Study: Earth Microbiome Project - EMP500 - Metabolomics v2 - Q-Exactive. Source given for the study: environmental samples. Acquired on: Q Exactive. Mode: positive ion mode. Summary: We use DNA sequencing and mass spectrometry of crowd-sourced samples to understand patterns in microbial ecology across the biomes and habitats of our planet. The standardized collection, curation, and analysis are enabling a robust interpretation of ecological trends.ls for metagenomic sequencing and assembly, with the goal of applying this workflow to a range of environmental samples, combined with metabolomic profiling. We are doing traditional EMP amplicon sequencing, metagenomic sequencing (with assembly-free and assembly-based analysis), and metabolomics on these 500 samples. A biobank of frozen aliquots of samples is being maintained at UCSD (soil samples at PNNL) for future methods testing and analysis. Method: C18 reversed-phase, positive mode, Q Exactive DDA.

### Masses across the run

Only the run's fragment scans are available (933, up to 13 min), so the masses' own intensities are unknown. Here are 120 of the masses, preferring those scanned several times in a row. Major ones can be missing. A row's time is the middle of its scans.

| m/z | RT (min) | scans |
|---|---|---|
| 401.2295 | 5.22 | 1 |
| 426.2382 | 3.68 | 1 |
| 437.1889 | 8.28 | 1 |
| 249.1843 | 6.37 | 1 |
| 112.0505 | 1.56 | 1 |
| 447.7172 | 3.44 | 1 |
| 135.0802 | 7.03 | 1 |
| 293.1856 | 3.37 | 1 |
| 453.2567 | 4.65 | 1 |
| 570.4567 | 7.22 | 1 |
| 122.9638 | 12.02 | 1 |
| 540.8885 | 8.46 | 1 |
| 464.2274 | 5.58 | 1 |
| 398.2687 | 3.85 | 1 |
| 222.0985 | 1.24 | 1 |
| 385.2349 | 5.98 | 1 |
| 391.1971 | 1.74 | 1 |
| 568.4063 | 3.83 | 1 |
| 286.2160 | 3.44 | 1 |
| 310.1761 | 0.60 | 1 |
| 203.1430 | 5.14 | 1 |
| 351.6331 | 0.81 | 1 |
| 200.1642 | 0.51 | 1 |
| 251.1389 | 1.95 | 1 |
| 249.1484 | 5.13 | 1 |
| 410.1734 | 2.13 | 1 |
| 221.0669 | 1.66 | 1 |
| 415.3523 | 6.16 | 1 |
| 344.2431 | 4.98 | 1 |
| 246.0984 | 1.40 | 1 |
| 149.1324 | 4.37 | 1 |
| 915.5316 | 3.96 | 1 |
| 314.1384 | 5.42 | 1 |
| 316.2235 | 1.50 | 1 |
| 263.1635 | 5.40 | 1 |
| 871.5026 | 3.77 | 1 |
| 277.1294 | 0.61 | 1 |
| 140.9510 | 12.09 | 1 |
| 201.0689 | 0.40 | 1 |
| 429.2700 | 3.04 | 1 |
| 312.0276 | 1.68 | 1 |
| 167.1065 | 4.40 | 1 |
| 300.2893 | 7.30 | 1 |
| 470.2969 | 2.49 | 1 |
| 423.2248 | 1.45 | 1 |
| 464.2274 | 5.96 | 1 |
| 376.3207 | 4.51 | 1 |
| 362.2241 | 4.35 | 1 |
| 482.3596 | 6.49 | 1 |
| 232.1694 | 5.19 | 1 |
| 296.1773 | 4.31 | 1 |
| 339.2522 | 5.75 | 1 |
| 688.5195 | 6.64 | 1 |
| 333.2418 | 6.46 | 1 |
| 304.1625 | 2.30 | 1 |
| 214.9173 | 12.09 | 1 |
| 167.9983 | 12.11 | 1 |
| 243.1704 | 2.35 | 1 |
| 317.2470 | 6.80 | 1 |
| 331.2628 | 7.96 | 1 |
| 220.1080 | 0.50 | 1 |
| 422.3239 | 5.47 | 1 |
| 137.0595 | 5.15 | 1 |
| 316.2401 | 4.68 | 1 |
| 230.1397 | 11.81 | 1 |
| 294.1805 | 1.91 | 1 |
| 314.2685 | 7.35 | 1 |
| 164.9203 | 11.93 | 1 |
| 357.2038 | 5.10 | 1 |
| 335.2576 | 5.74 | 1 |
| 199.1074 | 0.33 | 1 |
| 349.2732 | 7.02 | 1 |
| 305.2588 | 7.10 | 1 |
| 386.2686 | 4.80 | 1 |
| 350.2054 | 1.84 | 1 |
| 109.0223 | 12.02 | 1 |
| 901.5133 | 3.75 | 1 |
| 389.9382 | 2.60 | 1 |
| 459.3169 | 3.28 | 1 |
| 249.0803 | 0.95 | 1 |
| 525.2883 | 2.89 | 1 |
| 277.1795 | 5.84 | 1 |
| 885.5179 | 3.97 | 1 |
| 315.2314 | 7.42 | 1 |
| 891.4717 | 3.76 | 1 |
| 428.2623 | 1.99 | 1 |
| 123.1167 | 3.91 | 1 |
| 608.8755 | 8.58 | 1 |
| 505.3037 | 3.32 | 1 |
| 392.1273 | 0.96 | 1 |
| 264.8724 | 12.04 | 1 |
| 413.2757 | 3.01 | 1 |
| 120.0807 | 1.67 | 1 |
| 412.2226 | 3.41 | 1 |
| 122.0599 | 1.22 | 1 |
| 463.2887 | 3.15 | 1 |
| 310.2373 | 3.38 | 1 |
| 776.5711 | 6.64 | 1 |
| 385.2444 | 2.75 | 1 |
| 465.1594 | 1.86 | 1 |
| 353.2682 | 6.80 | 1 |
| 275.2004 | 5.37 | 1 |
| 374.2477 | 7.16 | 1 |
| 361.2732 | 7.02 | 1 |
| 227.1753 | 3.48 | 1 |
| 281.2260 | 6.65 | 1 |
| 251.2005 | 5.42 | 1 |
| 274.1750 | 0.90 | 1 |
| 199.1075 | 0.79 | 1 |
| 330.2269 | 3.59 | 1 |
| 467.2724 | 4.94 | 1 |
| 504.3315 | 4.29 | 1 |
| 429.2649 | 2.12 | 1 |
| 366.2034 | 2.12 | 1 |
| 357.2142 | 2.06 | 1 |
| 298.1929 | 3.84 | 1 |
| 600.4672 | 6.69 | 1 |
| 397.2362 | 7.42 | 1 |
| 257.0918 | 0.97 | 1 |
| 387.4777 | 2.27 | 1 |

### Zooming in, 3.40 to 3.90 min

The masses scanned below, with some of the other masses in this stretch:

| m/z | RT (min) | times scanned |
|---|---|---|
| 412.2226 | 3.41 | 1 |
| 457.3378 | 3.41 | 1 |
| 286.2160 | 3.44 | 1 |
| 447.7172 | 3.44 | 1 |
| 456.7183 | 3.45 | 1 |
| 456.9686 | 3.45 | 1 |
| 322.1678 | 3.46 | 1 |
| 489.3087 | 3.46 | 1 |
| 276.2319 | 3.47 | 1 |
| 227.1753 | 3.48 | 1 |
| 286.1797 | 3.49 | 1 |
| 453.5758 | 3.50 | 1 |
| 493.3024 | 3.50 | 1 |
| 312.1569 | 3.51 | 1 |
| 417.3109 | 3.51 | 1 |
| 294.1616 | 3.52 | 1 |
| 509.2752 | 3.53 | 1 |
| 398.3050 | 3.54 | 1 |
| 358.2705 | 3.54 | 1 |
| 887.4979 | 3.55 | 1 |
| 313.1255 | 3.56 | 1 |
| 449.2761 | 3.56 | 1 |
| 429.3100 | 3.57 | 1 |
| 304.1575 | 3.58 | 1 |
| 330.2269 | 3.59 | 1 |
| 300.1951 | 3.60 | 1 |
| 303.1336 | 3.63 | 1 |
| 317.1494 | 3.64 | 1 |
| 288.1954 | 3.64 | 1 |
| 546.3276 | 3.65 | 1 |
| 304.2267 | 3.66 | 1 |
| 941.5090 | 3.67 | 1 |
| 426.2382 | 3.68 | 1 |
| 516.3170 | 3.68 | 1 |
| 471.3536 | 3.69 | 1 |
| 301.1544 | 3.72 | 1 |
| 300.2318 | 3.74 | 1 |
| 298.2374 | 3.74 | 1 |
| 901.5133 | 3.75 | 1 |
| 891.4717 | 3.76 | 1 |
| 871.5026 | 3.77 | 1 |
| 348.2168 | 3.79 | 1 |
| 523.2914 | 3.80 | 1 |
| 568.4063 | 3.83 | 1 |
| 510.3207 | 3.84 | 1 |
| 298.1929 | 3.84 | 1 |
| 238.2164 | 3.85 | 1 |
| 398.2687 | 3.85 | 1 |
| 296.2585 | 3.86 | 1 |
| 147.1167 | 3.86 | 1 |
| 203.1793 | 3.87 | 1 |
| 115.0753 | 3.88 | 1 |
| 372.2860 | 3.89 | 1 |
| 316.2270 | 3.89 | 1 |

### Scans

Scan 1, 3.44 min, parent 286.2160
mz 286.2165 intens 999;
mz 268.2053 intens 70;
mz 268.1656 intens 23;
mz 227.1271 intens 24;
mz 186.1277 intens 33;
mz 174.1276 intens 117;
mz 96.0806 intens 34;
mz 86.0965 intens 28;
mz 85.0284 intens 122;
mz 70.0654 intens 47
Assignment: Tentative composition C19H28NO+.
Annotated peaks: m/z 70.0654 C4H8N+; m/z 86.0965 C5H12N+; m/z 96.0806 C6H10N+; m/z 174.1276 C12H16N+; m/z 186.1277 C13H16N+; m/z 268.2053 C19H26N+; m/z 286.2165 C19H28NO+ (precursor)
Structure candidates for C19H27NO [M+H]+, most likely first: 4-[(E)-1-cyclohexyl-2-pyridin-2-ylethenyl]cyclohexan-1-ol, OC1CCC(C(=Cc2ccccn2)C2CCCCC2)CC1, p=9%; 1-cyclopentyl-4-(diethylamino)-1-phenylbut-2-yn-1-ol, CCN(CC)CC#CC(O)(c1ccccc1)C1CCCC1, p=3%; none of these, p=88%

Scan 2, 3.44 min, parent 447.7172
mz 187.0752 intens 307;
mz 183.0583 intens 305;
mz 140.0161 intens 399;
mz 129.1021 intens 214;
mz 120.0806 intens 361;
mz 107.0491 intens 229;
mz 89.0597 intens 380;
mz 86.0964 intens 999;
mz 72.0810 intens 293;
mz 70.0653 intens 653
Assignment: Fragments with one fitting formula: 129.1021 C6H13N2O+, 120.0806 C8H10N+, 107.0491 C7H7O+, 89.0597 C4H9O2+, 86.0964 C5H12N+, 72.0810 C4H10N+, 70.0653 C4H8N+.

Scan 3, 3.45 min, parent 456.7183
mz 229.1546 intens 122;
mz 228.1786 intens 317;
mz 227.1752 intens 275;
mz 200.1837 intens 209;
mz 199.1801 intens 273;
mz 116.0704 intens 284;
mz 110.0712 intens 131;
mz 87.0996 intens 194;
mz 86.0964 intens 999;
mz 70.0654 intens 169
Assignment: Fragments with one fitting formula: 116.0704 C5H10NO2+, 110.0712 C5H8N3+, 86.0964 C5H12N+, 70.0654 C4H8N+.

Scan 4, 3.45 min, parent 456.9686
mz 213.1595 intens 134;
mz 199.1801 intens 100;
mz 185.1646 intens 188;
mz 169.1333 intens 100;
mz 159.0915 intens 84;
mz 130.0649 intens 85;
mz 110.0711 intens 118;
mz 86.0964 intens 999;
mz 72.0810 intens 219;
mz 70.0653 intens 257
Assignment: Fragments with one fitting formula: 169.1333 C9H17N2O+, 159.0915 C10H11N2+, 130.0649 C9H8N+, 110.0711 C5H8N3+, 86.0964 C5H12N+, 72.0810 C4H10N+, 70.0653 C4H8N+.

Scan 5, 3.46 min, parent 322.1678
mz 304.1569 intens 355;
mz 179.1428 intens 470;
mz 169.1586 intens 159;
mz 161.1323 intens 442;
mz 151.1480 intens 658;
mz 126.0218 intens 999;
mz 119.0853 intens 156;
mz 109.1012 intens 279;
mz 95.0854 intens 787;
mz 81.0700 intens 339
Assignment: Likely formula C14H27NO5S ([M+H]+, ion C14H28NO5S+). Class: Fatty Acyls.
Annotated peaks: m/z 81.0700 C6H9+; m/z 95.0854 C7H11+; m/z 109.1012 C8H13+; m/z 119.0853 C9H11+; m/z 126.0218 C2H8NO3S+; m/z 151.1480 C11H19+; m/z 161.1323 C12H17+; m/z 169.1586 C11H21O+; m/z 179.1428 C12H19O+; m/z 304.1569 C14H26NO4S+
Structure candidates for C14H27NO5S [M+H]+, most likely first: CC(=O)CCCCCCCCCC(=O)NCCS(=O)(=O)O (in silico), p=17%; none of these, p=83%

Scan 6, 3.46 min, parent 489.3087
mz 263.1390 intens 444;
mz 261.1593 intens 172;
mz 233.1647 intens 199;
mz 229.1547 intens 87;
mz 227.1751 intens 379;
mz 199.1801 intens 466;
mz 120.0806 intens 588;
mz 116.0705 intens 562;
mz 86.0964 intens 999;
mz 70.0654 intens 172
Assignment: Likely formula C26H40N4O5 ([M+H]+, ion C26H41N4O5+).
Annotated peaks: m/z 70.0654 C4H8N+; m/z 86.0964 C5H12N+; m/z 116.0705 C5H10NO2+; m/z 120.0806 C8H10N+; m/z 199.1801 C11H23N2O+; m/z 227.1751 C12H23N2O2+; m/z 229.1547 C11H21N2O3+; m/z 233.1647 C14H21N2O+; m/z 261.1593 C15H21N2O2+; m/z 263.1390 C14H19N2O3+
Structure candidates for C26H40N4O5 [M+H]+, most likely first: CCC(C)C(N)C(=O)NC(Cc1ccccc1)C(=O)NC(C(=O)N1CCCC1C(=O)O)C(C)CC (in silico), p=9%; CCC(C)C(N)C(=O)NC(Cc1ccccc1)C(=O)NC(CC(C)C)C(=O)N1CCCC1C(=O)O (in silico), p=3%; CCC(C)C(NC(=O)C(Cc1ccccc1)NC(=O)C(N)CC(C)C)C(=O)N1CCCC1C(=O)O (in silico), p=3%; none of these, p=85%

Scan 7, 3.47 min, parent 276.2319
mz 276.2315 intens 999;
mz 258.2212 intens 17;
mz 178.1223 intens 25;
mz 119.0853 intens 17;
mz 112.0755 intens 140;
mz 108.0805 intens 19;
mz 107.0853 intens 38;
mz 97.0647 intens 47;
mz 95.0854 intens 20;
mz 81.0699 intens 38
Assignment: Ion formula C18H30NO+; adduct and structure open.
Annotated peaks: m/z 81.0699 C6H9+; m/z 95.0854 C7H11+; m/z 97.0647 C6H9O+; m/z 107.0853 C8H11+; m/z 108.0805 C7H10N+; m/z 112.0755 C6H10NO+; m/z 119.0853 C9H11+; m/z 178.1223 C11H16NO+; m/z 258.2212 C18H28N+; m/z 276.2315 C18H30NO+ (precursor)

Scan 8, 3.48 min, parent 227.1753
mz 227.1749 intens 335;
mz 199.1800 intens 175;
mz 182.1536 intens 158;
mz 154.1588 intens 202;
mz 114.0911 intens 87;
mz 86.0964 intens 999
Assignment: Ion formula C12H23N2O2+; adduct and structure open. Class: Carboxylic acids and derivatives.
Annotated peaks: m/z 86.0964 C5H12N+; m/z 114.0911 C6H12NO+; m/z 154.1588 C10H20N+; m/z 182.1536 C11H20NO+; m/z 199.1800 C11H23N2O+; m/z 227.1749 C12H23N2O2+ (precursor)

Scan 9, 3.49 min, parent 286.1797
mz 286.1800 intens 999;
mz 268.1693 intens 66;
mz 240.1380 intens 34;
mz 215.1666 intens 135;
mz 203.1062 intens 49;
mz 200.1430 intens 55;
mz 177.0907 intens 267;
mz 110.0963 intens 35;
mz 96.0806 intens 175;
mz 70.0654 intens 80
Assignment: Ion formula C18H24NO2+; adduct and structure open.
Annotated peaks: m/z 70.0654 C4H8N+; m/z 96.0806 C6H10N+; m/z 110.0963 C7H12N+; m/z 177.0907 C11H13O2+; m/z 200.1430 C14H18N+; m/z 203.1062 C13H15O2+; m/z 215.1666 C15H21N+•; m/z 240.1380 C16H18NO+; m/z 268.1693 C18H22NO+; m/z 286.1800 C18H24NO2+ (precursor)

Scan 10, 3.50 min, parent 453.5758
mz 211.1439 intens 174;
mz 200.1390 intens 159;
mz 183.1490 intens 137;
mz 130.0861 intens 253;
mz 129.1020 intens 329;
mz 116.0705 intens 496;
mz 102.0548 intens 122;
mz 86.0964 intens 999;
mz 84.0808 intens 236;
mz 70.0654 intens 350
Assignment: Fragments with one fitting formula: 130.0861 C6H12NO2+, 129.1020 C6H13N2O+, 116.0705 C5H10NO2+, 102.0548 C4H8NO2+, 86.0964 C5H12N+, 84.0808 C5H10N+, 70.0654 C4H8N+.

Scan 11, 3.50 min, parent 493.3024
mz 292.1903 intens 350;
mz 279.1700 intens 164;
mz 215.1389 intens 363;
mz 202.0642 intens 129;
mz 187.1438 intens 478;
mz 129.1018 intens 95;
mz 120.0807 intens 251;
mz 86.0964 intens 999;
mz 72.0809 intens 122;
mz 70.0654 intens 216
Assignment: Likely formula C25H40N4O6 ([M+H]+, ion C25H41N4O6+).
Annotated peaks: m/z 70.0654 C4H8N+; m/z 72.0809 C4H10N+; m/z 86.0964 C5H12N+; m/z 120.0807 C8H10N+; m/z 129.1018 C6H13N2O+; m/z 187.1438 C9H19N2O2+; m/z 202.0642 C15H8N+; m/z 215.1389 C10H19N2O3+; m/z 279.1700 C15H23N2O3+; m/z 292.1903 C17H26NO3+

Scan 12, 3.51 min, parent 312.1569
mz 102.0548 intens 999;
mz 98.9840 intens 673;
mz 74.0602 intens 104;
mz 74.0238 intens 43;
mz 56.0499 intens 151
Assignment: Fragments with one fitting formula: 102.0548 C4H8NO2+, 74.0602 C3H8NO+, 56.0499 C3H6N+. Candidate ion formulas, none certain: C12H27NO6P+, score 0.19.

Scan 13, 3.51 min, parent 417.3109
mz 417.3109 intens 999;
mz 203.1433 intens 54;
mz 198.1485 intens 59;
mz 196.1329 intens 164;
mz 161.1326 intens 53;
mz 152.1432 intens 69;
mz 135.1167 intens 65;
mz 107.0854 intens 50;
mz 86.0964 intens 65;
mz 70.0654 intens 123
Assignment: Likely formula C25H40N2O3 ([M+H]+, ion C25H41N2O3+).
Annotated peaks: m/z 70.0654 C4H8N+; m/z 86.0964 C5H12N+; m/z 107.0854 C8H11+; m/z 135.1167 C10H15+; m/z 152.1432 C10H18N+; m/z 161.1326 C12H17+; m/z 196.1329 C11H18NO2+; m/z 198.1485 C11H20NO2+; m/z 203.1433 C14H19O+; m/z 417.3109 C25H41N2O3+ (precursor)

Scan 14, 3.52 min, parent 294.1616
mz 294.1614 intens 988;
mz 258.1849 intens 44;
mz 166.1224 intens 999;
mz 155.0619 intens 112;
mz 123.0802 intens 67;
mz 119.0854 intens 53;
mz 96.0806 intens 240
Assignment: Candidate ion formulas, none certain: C17H25ClNO+, score 0.61; C16H25NO2P+, score 0.13. The first would be C17H24ClNO as [M+H]+. Under C17H25ClNO+: fragments: 258.1849 C17H24NO+, 166.1224 C10H16NO+, 155.0619 C9H12Cl+, 123.0802 C8H11O+, 119.0854 C9H11+, 96.0806 C6H10N+.

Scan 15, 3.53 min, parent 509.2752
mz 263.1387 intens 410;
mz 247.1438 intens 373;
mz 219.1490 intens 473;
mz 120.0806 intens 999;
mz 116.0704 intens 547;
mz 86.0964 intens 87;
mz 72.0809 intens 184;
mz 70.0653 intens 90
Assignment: Likely formula C28H36N4O5 ([M+H]+, ion C28H37N4O5+).
Annotated peaks: m/z 70.0653 C4H8N+; m/z 72.0809 C4H10N+; m/z 86.0964 C5H12N+; m/z 116.0704 C5H10NO2+; m/z 120.0806 C8H10N+; m/z 219.1490 C13H19N2O+; m/z 247.1438 C14H19N2O2+; m/z 263.1387 C14H19N2O3+
Structure candidates for C28H36N4O5 [M+H]+, most likely first: CC(C)C(NC(=O)C(N)Cc1ccccc1)C(=O)NC(Cc1ccccc1)C(=O)N1CCCC1C(=O)O (in silico), p=21%; none of these, p=79%

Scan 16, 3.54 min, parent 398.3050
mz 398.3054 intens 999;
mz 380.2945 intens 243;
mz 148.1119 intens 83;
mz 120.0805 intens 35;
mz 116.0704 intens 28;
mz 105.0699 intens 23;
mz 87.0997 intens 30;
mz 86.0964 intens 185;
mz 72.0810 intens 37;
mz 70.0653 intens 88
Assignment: Tentative composition C26H40NO2+.
Annotated peaks: m/z 70.0653 C4H8N+; m/z 72.0810 C4H10N+; m/z 86.0964 C5H12N+; m/z 105.0699 C8H9+; m/z 116.0704 C5H10NO2+; m/z 120.0805 C8H10N+; m/z 148.1119 C10H14N+; m/z 380.2945 C26H38NO+; m/z 398.3054 C26H40NO2+ (precursor)

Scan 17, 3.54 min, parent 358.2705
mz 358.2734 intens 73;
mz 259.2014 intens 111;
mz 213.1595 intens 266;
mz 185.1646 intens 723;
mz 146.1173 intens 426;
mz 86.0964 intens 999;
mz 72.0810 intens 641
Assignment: Likely formula C18H35N3O4 ([M+H]+, ion C18H36N3O4+).
Annotated peaks: m/z 72.0810 C4H10N+; m/z 86.0964 C5H12N+; m/z 146.1173 C7H16NO2+; m/z 185.1646 C10H21N2O+; m/z 213.1595 C11H21N2O2+; m/z 259.2014 C13H27N2O3+; m/z 358.2734 C18H36N3O4+ (precursor)

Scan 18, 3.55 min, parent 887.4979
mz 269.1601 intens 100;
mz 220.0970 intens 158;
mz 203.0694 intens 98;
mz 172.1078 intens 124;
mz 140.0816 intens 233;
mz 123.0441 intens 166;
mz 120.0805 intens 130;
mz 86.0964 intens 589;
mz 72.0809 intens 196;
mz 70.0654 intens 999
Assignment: Fragments with one fitting formula: 172.1078 C7H14N3O2+, 140.0816 C6H10N3O+, 123.0441 C7H7O2+, 120.0805 C8H10N+, 86.0964 C5H12N+, 72.0809 C4H10N+, 70.0654 C4H8N+.

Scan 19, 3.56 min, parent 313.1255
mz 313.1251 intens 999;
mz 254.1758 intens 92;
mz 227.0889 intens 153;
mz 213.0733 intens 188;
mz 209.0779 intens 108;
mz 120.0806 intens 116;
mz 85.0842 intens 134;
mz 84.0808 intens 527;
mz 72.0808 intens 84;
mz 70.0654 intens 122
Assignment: Fragments with one fitting formula: 120.0806 C8H10N+, 84.0808 C5H10N+, 72.0808 C4H10N+, 70.0654 C4H8N+.

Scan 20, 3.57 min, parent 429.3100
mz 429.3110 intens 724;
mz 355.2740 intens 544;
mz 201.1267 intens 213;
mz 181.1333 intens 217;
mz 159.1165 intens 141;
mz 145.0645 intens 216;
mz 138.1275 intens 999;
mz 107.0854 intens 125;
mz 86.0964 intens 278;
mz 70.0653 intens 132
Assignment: Ion formula C26H41N2O3+; adduct and structure open.
Annotated peaks: m/z 70.0653 C4H8N+; m/z 86.0964 C5H12N+; m/z 107.0854 C8H11+; m/z 138.1275 C9H16N+; m/z 145.0645 C10H9O+; m/z 159.1165 C12H15+; m/z 181.1333 C10H17N2O+; m/z 201.1267 C14H17O+; m/z 355.2740 C23H35N2O+; m/z 429.3110 C26H41N2O3+ (precursor)

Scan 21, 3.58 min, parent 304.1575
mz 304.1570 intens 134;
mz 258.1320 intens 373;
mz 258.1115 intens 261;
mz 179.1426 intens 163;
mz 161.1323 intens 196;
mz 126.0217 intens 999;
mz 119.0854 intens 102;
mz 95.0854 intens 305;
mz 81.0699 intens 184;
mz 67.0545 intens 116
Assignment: Ion formula C14H26NO4S+; adduct and structure open. Class: Fatty Acyls.
Annotated peaks: m/z 67.0545 C5H7+; m/z 81.0699 C6H9+; m/z 95.0854 C7H11+; m/z 119.0854 C9H11+; m/z 126.0217 C2H8NO3S+; m/z 161.1323 C12H17+; m/z 179.1426 C12H19O+; m/z 304.1570 C14H26NO4S+ (precursor)

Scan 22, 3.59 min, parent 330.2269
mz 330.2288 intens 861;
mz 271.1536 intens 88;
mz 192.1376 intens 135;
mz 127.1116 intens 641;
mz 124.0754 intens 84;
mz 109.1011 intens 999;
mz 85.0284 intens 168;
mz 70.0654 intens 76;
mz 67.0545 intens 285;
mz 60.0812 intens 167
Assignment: Likely formula C17H31NO5 ([M+H]+, ion C17H32NO5+).
Annotated peaks: m/z 60.0812 C3H10N+; m/z 67.0545 C5H7+; m/z 70.0654 C4H8N+; m/z 85.0284 C4H5O2+; m/z 109.1011 C8H13+; m/z 124.0754 C7H10NO+; m/z 127.1116 C8H15O+; m/z 271.1536 C14H23O5+; m/z 330.2288 C17H32NO5+ (precursor)

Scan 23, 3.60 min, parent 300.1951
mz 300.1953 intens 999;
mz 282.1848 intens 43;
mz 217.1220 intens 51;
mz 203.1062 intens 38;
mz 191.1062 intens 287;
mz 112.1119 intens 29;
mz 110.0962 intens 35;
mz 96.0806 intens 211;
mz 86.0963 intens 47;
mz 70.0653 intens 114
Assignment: Ion formula C19H26NO2+; adduct and structure open.
Annotated peaks: m/z 70.0653 C4H8N+; m/z 86.0963 C5H12N+; m/z 96.0806 C6H10N+; m/z 110.0962 C7H12N+; m/z 112.1119 C7H14N+; m/z 191.1062 C12H15O2+; m/z 203.1062 C13H15O2+; m/z 217.1220 C14H17O2+; m/z 282.1848 C19H24NO+; m/z 300.1953 C19H26NO2+ (precursor)

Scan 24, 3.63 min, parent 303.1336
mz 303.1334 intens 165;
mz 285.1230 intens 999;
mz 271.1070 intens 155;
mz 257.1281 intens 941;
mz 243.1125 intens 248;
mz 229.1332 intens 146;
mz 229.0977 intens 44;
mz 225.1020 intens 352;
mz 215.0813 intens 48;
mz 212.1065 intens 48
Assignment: Likely formula C16H18N2O4 ([M+H]+, ion C16H19N2O4+).
Annotated peaks: m/z 212.1065 C14H14NO+; m/z 215.0813 C12H11N2O2+; m/z 225.1020 C14H13N2O+; m/z 229.0977 C13H13N2O2+; m/z 229.1332 C14H17N2O+; m/z 243.1125 C14H15N2O2+; m/z 257.1281 C15H17N2O2+; m/z 271.1070 C15H15N2O3+; m/z 285.1230 C16H17N2O3+; m/z 303.1334 C16H19N2O4+ (precursor)
Structure candidates for C16H18N2O4 [M+H]+, most likely first: C=CC1=C(C)C(=CC2=C(C)C(CCC(=O)O)C(=O)N2)NC1=O, p=38%; C=CC1=C(C)C(=O)NC1=CC1=C(C)C(CCC(=O)O)C(=O)N1, p=35%; none of these, p=27%

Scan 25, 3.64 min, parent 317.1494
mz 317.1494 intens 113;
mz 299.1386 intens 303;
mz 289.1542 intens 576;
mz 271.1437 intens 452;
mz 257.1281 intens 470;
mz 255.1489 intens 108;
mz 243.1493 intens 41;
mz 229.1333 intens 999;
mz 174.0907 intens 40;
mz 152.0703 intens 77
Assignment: Likely formula C17H20N2O4 ([M+H]+, ion C17H21N2O4+).
Annotated peaks: m/z 152.0703 C8H10NO2+; m/z 174.0907 C11H12NO+; m/z 229.1333 C14H17N2O+; m/z 243.1493 C15H19N2O+; m/z 255.1489 C16H19N2O+; m/z 257.1281 C15H17N2O2+; m/z 271.1437 C16H19N2O2+; m/z 289.1542 C16H21N2O3+; m/z 299.1386 C17H19N2O3+; m/z 317.1494 C17H21N2O4+ (precursor)
Structure candidates for C17H20N2O4 [M+H]+, most likely first: CCC1=C(C)C(=O)NC1=Cc1[nH]c(C=O)c(CCC(=O)O)c1C (in silico), p=11%; CCC1=C(C)C(=Cc2[nH]c(C=O)c(CCC(=O)O)c2C)NC1=O (in silico), p=5%; none of these, p=84%

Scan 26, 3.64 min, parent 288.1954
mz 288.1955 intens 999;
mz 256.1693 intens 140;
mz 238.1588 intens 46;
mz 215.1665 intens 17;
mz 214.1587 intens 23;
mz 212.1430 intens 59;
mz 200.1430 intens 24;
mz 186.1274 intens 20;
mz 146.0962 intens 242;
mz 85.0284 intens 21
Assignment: Ion formula C18H26NO2+; adduct and structure open.
Annotated peaks: m/z 85.0284 C4H5O2+; m/z 146.0962 C10H12N+; m/z 186.1274 C13H16N+; m/z 200.1430 C14H18N+; m/z 212.1430 C15H18N+; m/z 214.1587 C15H20N+; m/z 238.1588 C17H20N+; m/z 256.1693 C17H22NO+; m/z 288.1955 C18H26NO2+ (precursor)

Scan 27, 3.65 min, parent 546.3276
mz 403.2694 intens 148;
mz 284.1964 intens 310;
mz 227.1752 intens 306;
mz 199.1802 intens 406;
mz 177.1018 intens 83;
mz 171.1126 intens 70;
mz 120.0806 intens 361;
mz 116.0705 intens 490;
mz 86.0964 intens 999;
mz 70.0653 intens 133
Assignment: Likely formula C28H43N5O6 ([M+H]+, ion C28H44N5O6+). Class: Polypeptides.
Annotated peaks: m/z 70.0653 C4H8N+; m/z 86.0964 C5H12N+; m/z 116.0705 C5H10NO2+; m/z 120.0806 C8H10N+; m/z 171.1126 C8H15N2O2+; m/z 177.1018 C10H13N2O+; m/z 199.1802 C11H23N2O+; m/z 227.1752 C12H23N2O2+; m/z 284.1964 C14H26N3O3+; m/z 403.2694 C22H35N4O3+
Structure candidates for C28H43N5O6 [M+H]+, most likely first: CC(C)CC(N)C(=O)NC(CC(C)C)C(=O)NCC(=O)NC(Cc1ccccc1)C(=O)N1CCCC1C(=O)O (in silico), p=14%; CCC(C)C(NC(=O)C(N)CC(C)C)C(=O)NCC(=O)NC(Cc1ccccc1)C(=O)N1CCCC1C(=O)O (in silico), p=3%; none of these, p=83%

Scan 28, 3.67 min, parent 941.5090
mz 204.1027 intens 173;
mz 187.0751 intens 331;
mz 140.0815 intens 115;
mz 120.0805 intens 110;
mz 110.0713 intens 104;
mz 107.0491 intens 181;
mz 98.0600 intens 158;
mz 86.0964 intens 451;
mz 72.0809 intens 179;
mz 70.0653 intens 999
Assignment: Fragments with one fitting formula: 140.0815 C6H10N3O+, 120.0805 C8H10N+, 110.0713 C5H8N3+, 107.0491 C7H7O+, 98.0600 C5H8NO+, 86.0964 C5H12N+, 72.0809 C4H10N+, 70.0653 C4H8N+.

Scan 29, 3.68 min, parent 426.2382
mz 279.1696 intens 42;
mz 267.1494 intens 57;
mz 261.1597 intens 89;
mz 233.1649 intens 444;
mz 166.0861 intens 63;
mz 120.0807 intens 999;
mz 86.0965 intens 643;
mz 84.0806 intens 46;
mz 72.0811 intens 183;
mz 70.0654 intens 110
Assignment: Likely formula C24H31N3O4 ([M+H]+, ion C24H32N3O4+).
Annotated peaks: m/z 70.0654 C4H8N+; m/z 72.0811 C4H10N+; m/z 84.0806 C5H10N+; m/z 86.0965 C5H12N+; m/z 120.0807 C8H10N+; m/z 166.0861 C9H12NO2+; m/z 233.1649 C14H21N2O+; m/z 261.1597 C15H21N2O2+; m/z 267.1494 C17H19N2O+; m/z 279.1696 C15H23N2O3+
Structure candidates for C24H31N3O4 [M+H]+, most likely first: Phe-Leu-Phe, CC(C)CC(NC(=O)C(N)Cc1ccccc1)C(=O)NC(Cc1ccccc1)C(=O)O, p=25%; Leu-Phe-Phe, CC(C)CC(N)C(=O)NC(Cc1ccccc1)C(=O)NC(Cc1ccccc1)C(=O)O, p=14%; Phe-Phe-Leu, CC(C)CC(NC(=O)C(Cc1ccccc1)NC(=O)C(N)Cc1ccccc1)C(=O)O, p=4%; Phe-Ile-Phe, CCC(C)C(NC(=O)C(N)Cc1ccccc1)C(=O)NC(Cc1ccccc1)C(=O)O, p=3%; none of these, p=54%

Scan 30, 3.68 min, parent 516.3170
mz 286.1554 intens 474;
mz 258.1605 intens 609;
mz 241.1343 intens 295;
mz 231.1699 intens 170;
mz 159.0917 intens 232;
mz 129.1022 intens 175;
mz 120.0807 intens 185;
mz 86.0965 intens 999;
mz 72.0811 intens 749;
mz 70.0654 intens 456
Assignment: Tentative composition C27H42N5O5+.
Annotated peaks: m/z 70.0654 C4H8N+; m/z 72.0811 C4H10N+; m/z 86.0965 C5H12N+; m/z 120.0807 C8H10N+; m/z 129.1022 C6H13N2O+; m/z 159.0917 C10H11N2+; m/z 231.1699 C11H23N2O3+; m/z 241.1343 C15H17N2O+; m/z 258.1605 C15H20N3O+; m/z 286.1554 C16H20N3O2+

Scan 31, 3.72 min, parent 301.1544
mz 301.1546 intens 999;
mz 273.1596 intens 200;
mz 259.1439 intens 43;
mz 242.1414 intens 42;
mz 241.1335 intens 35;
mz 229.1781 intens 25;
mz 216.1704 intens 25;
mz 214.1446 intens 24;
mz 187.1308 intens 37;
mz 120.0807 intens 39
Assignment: Ion formula C17H21N2O3+; adduct and structure open.
Annotated peaks: m/z 120.0807 C8H10N+; m/z 241.1335 C15H17N2O+; m/z 242.1414 C15H18N2O+•; m/z 259.1439 C15H19N2O2+; m/z 273.1596 C16H21N2O2+; m/z 301.1546 C17H21N2O3+ (precursor)
Structure candidates for C17H20N2O3 [M+H]+, most likely first: C=CC1=C(C)C(=O)NC1=Cc1[nH]c(C)c(CCC(=O)O)c1C, p=14%; none of these, p=86%

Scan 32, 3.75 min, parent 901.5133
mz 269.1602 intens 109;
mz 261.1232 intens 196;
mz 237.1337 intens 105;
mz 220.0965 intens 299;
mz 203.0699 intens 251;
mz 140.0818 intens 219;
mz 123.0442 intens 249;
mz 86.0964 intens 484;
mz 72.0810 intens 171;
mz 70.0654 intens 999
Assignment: Fragments with one fitting formula: 140.0818 C6H10N3O+, 123.0442 C7H7O2+, 86.0964 C5H12N+, 72.0810 C4H10N+, 70.0654 C4H8N+.

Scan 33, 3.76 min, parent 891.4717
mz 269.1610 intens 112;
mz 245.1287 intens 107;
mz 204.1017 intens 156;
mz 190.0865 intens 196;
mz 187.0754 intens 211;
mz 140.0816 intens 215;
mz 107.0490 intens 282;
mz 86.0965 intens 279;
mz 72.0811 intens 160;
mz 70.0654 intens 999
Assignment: Fragments with one fitting formula: 140.0816 C6H10N3O+, 107.0490 C7H7O+, 86.0965 C5H12N+, 72.0811 C4H10N+, 70.0654 C4H8N+.

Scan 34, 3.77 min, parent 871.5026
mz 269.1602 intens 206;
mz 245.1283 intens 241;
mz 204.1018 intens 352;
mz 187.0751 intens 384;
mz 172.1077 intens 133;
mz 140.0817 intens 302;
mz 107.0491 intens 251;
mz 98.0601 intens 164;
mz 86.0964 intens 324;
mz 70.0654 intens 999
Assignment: Fragments with one fitting formula: 172.1077 C7H14N3O2+, 140.0817 C6H10N3O+, 107.0491 C7H7O+, 98.0601 C5H8NO+, 86.0964 C5H12N+, 70.0654 C4H8N+.

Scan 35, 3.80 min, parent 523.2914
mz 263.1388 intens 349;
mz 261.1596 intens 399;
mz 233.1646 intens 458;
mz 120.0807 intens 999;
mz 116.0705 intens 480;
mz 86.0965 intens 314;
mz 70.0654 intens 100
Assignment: Tentative composition C29H39N4O5+.
Annotated peaks: m/z 70.0654 C4H8N+; m/z 86.0965 C5H12N+; m/z 116.0705 C5H10NO2+; m/z 120.0807 C8H10N+; m/z 233.1646 C14H21N2O+; m/z 261.1596 C15H21N2O2+; m/z 263.1388 C14H19N2O3+

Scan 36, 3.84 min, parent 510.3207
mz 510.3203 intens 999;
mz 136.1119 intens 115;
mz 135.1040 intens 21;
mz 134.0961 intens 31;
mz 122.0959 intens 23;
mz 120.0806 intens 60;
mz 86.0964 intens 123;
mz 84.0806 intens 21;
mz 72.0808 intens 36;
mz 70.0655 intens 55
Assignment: Fragments with one fitting formula: 136.1119 C9H14N+, 134.0961 C9H12N+, 122.0959 C8H12N+, 120.0806 C8H10N+, 86.0964 C5H12N+, 84.0806 C5H10N+, 72.0808 C4H10N+, 70.0655 C4H8N+.

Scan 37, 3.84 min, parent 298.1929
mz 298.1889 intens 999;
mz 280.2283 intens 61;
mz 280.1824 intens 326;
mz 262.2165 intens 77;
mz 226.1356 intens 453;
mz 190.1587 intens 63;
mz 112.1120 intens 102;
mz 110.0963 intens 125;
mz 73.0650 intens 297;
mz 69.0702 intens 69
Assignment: Losses from the precursor: H2O to 280.1824, HCl to 262.2165. Fragments with one fitting formula: 112.1120 C7H14N+, 110.0963 C7H12N+, 73.0650 C4H9O+, 69.0702 C5H9+. Candidate ion formulas, none certain: C17H29ClNO+, score 0.26.

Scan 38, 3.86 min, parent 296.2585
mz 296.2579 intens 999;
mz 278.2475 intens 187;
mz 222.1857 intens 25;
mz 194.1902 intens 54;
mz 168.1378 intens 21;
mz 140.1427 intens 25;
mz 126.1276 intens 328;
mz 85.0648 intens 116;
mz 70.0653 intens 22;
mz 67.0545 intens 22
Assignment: Ion formula C18H34NO2+; adduct and structure open.
Annotated peaks: m/z 67.0545 C5H7+; m/z 70.0653 C4H8N+; m/z 85.0648 C5H9O+; m/z 126.1276 C8H16N+; m/z 140.1427 C9H18N+; m/z 168.1378 C10H18NO+; m/z 194.1902 C13H24N+; m/z 222.1857 C14H24NO+; m/z 278.2475 C18H32NO+; m/z 296.2579 C18H34NO2+ (precursor)

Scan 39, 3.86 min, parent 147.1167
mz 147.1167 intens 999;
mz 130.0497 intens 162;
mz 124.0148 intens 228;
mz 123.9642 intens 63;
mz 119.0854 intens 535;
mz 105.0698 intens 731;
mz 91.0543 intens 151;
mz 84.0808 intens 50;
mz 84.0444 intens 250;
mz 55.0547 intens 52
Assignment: Tentative composition C11H15+.
Annotated peaks: m/z 55.0547 C4H7+; m/z 91.0543 C7H7+; m/z 105.0698 C8H9+; m/z 119.0854 C9H11+; m/z 147.1167 C11H15+ (precursor)

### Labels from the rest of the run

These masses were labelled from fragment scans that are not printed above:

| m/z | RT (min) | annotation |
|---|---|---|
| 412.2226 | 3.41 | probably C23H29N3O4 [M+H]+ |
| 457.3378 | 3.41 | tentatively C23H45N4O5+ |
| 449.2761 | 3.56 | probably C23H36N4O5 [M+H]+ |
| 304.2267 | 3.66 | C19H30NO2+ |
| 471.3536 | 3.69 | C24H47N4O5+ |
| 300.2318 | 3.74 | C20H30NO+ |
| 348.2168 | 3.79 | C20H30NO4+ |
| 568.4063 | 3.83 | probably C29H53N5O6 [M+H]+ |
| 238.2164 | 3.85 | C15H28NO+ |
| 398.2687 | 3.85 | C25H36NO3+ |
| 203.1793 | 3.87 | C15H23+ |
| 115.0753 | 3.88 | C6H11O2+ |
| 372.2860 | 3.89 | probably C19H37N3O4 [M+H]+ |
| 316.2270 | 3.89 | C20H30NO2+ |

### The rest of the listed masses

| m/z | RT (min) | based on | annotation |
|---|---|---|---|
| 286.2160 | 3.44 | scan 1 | tentatively C19H28NO+ |
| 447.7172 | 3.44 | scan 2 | unassigned |
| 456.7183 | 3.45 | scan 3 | unassigned |
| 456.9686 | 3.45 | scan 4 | unassigned |
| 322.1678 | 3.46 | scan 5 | probably C14H27NO5S [M+H]+ |
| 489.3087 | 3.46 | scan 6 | probably C26H40N4O5 [M+H]+ |
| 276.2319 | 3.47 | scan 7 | C18H30NO+ |
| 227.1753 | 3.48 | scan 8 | C12H23N2O2+ |
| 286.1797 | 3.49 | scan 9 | C18H24NO2+ |
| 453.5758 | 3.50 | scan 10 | unassigned |
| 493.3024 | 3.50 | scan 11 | probably C25H40N4O6 [M+H]+ |
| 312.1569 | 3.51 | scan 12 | unassigned |
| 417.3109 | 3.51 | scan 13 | probably C25H40N2O3 [M+H]+ |
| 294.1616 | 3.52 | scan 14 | unassigned |
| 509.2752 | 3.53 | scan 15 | probably C28H36N4O5 [M+H]+ |
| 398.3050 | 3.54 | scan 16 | tentatively C26H40NO2+ |
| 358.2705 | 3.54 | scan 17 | probably C18H35N3O4 [M+H]+ |
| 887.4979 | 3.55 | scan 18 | unassigned |
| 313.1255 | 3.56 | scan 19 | unassigned |
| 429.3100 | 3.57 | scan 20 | C26H41N2O3+ |
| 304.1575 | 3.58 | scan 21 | C14H26NO4S+ |
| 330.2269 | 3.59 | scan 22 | probably C17H31NO5 [M+H]+ |
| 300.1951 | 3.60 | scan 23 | C19H26NO2+ |
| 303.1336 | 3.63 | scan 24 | probably C16H18N2O4 [M+H]+ |
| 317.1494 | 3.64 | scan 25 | probably C17H20N2O4 [M+H]+ |
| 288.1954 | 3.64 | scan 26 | C18H26NO2+ |
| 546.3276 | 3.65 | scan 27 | probably C28H43N5O6 [M+H]+ |
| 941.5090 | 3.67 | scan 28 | unassigned |
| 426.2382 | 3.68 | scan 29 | probably C24H31N3O4 [M+H]+ |
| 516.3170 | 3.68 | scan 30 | tentatively C27H42N5O5+ |
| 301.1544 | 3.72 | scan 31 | C17H21N2O3+ |
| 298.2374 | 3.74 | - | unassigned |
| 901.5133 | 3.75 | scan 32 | unassigned |
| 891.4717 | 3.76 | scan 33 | unassigned |
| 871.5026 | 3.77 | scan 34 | unassigned |
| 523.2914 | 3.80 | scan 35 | tentatively C29H39N4O5+ |
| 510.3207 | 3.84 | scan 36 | unassigned |
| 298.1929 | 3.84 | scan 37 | unassigned |
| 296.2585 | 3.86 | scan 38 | C18H34NO2+ |
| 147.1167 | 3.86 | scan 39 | tentatively C11H15+ |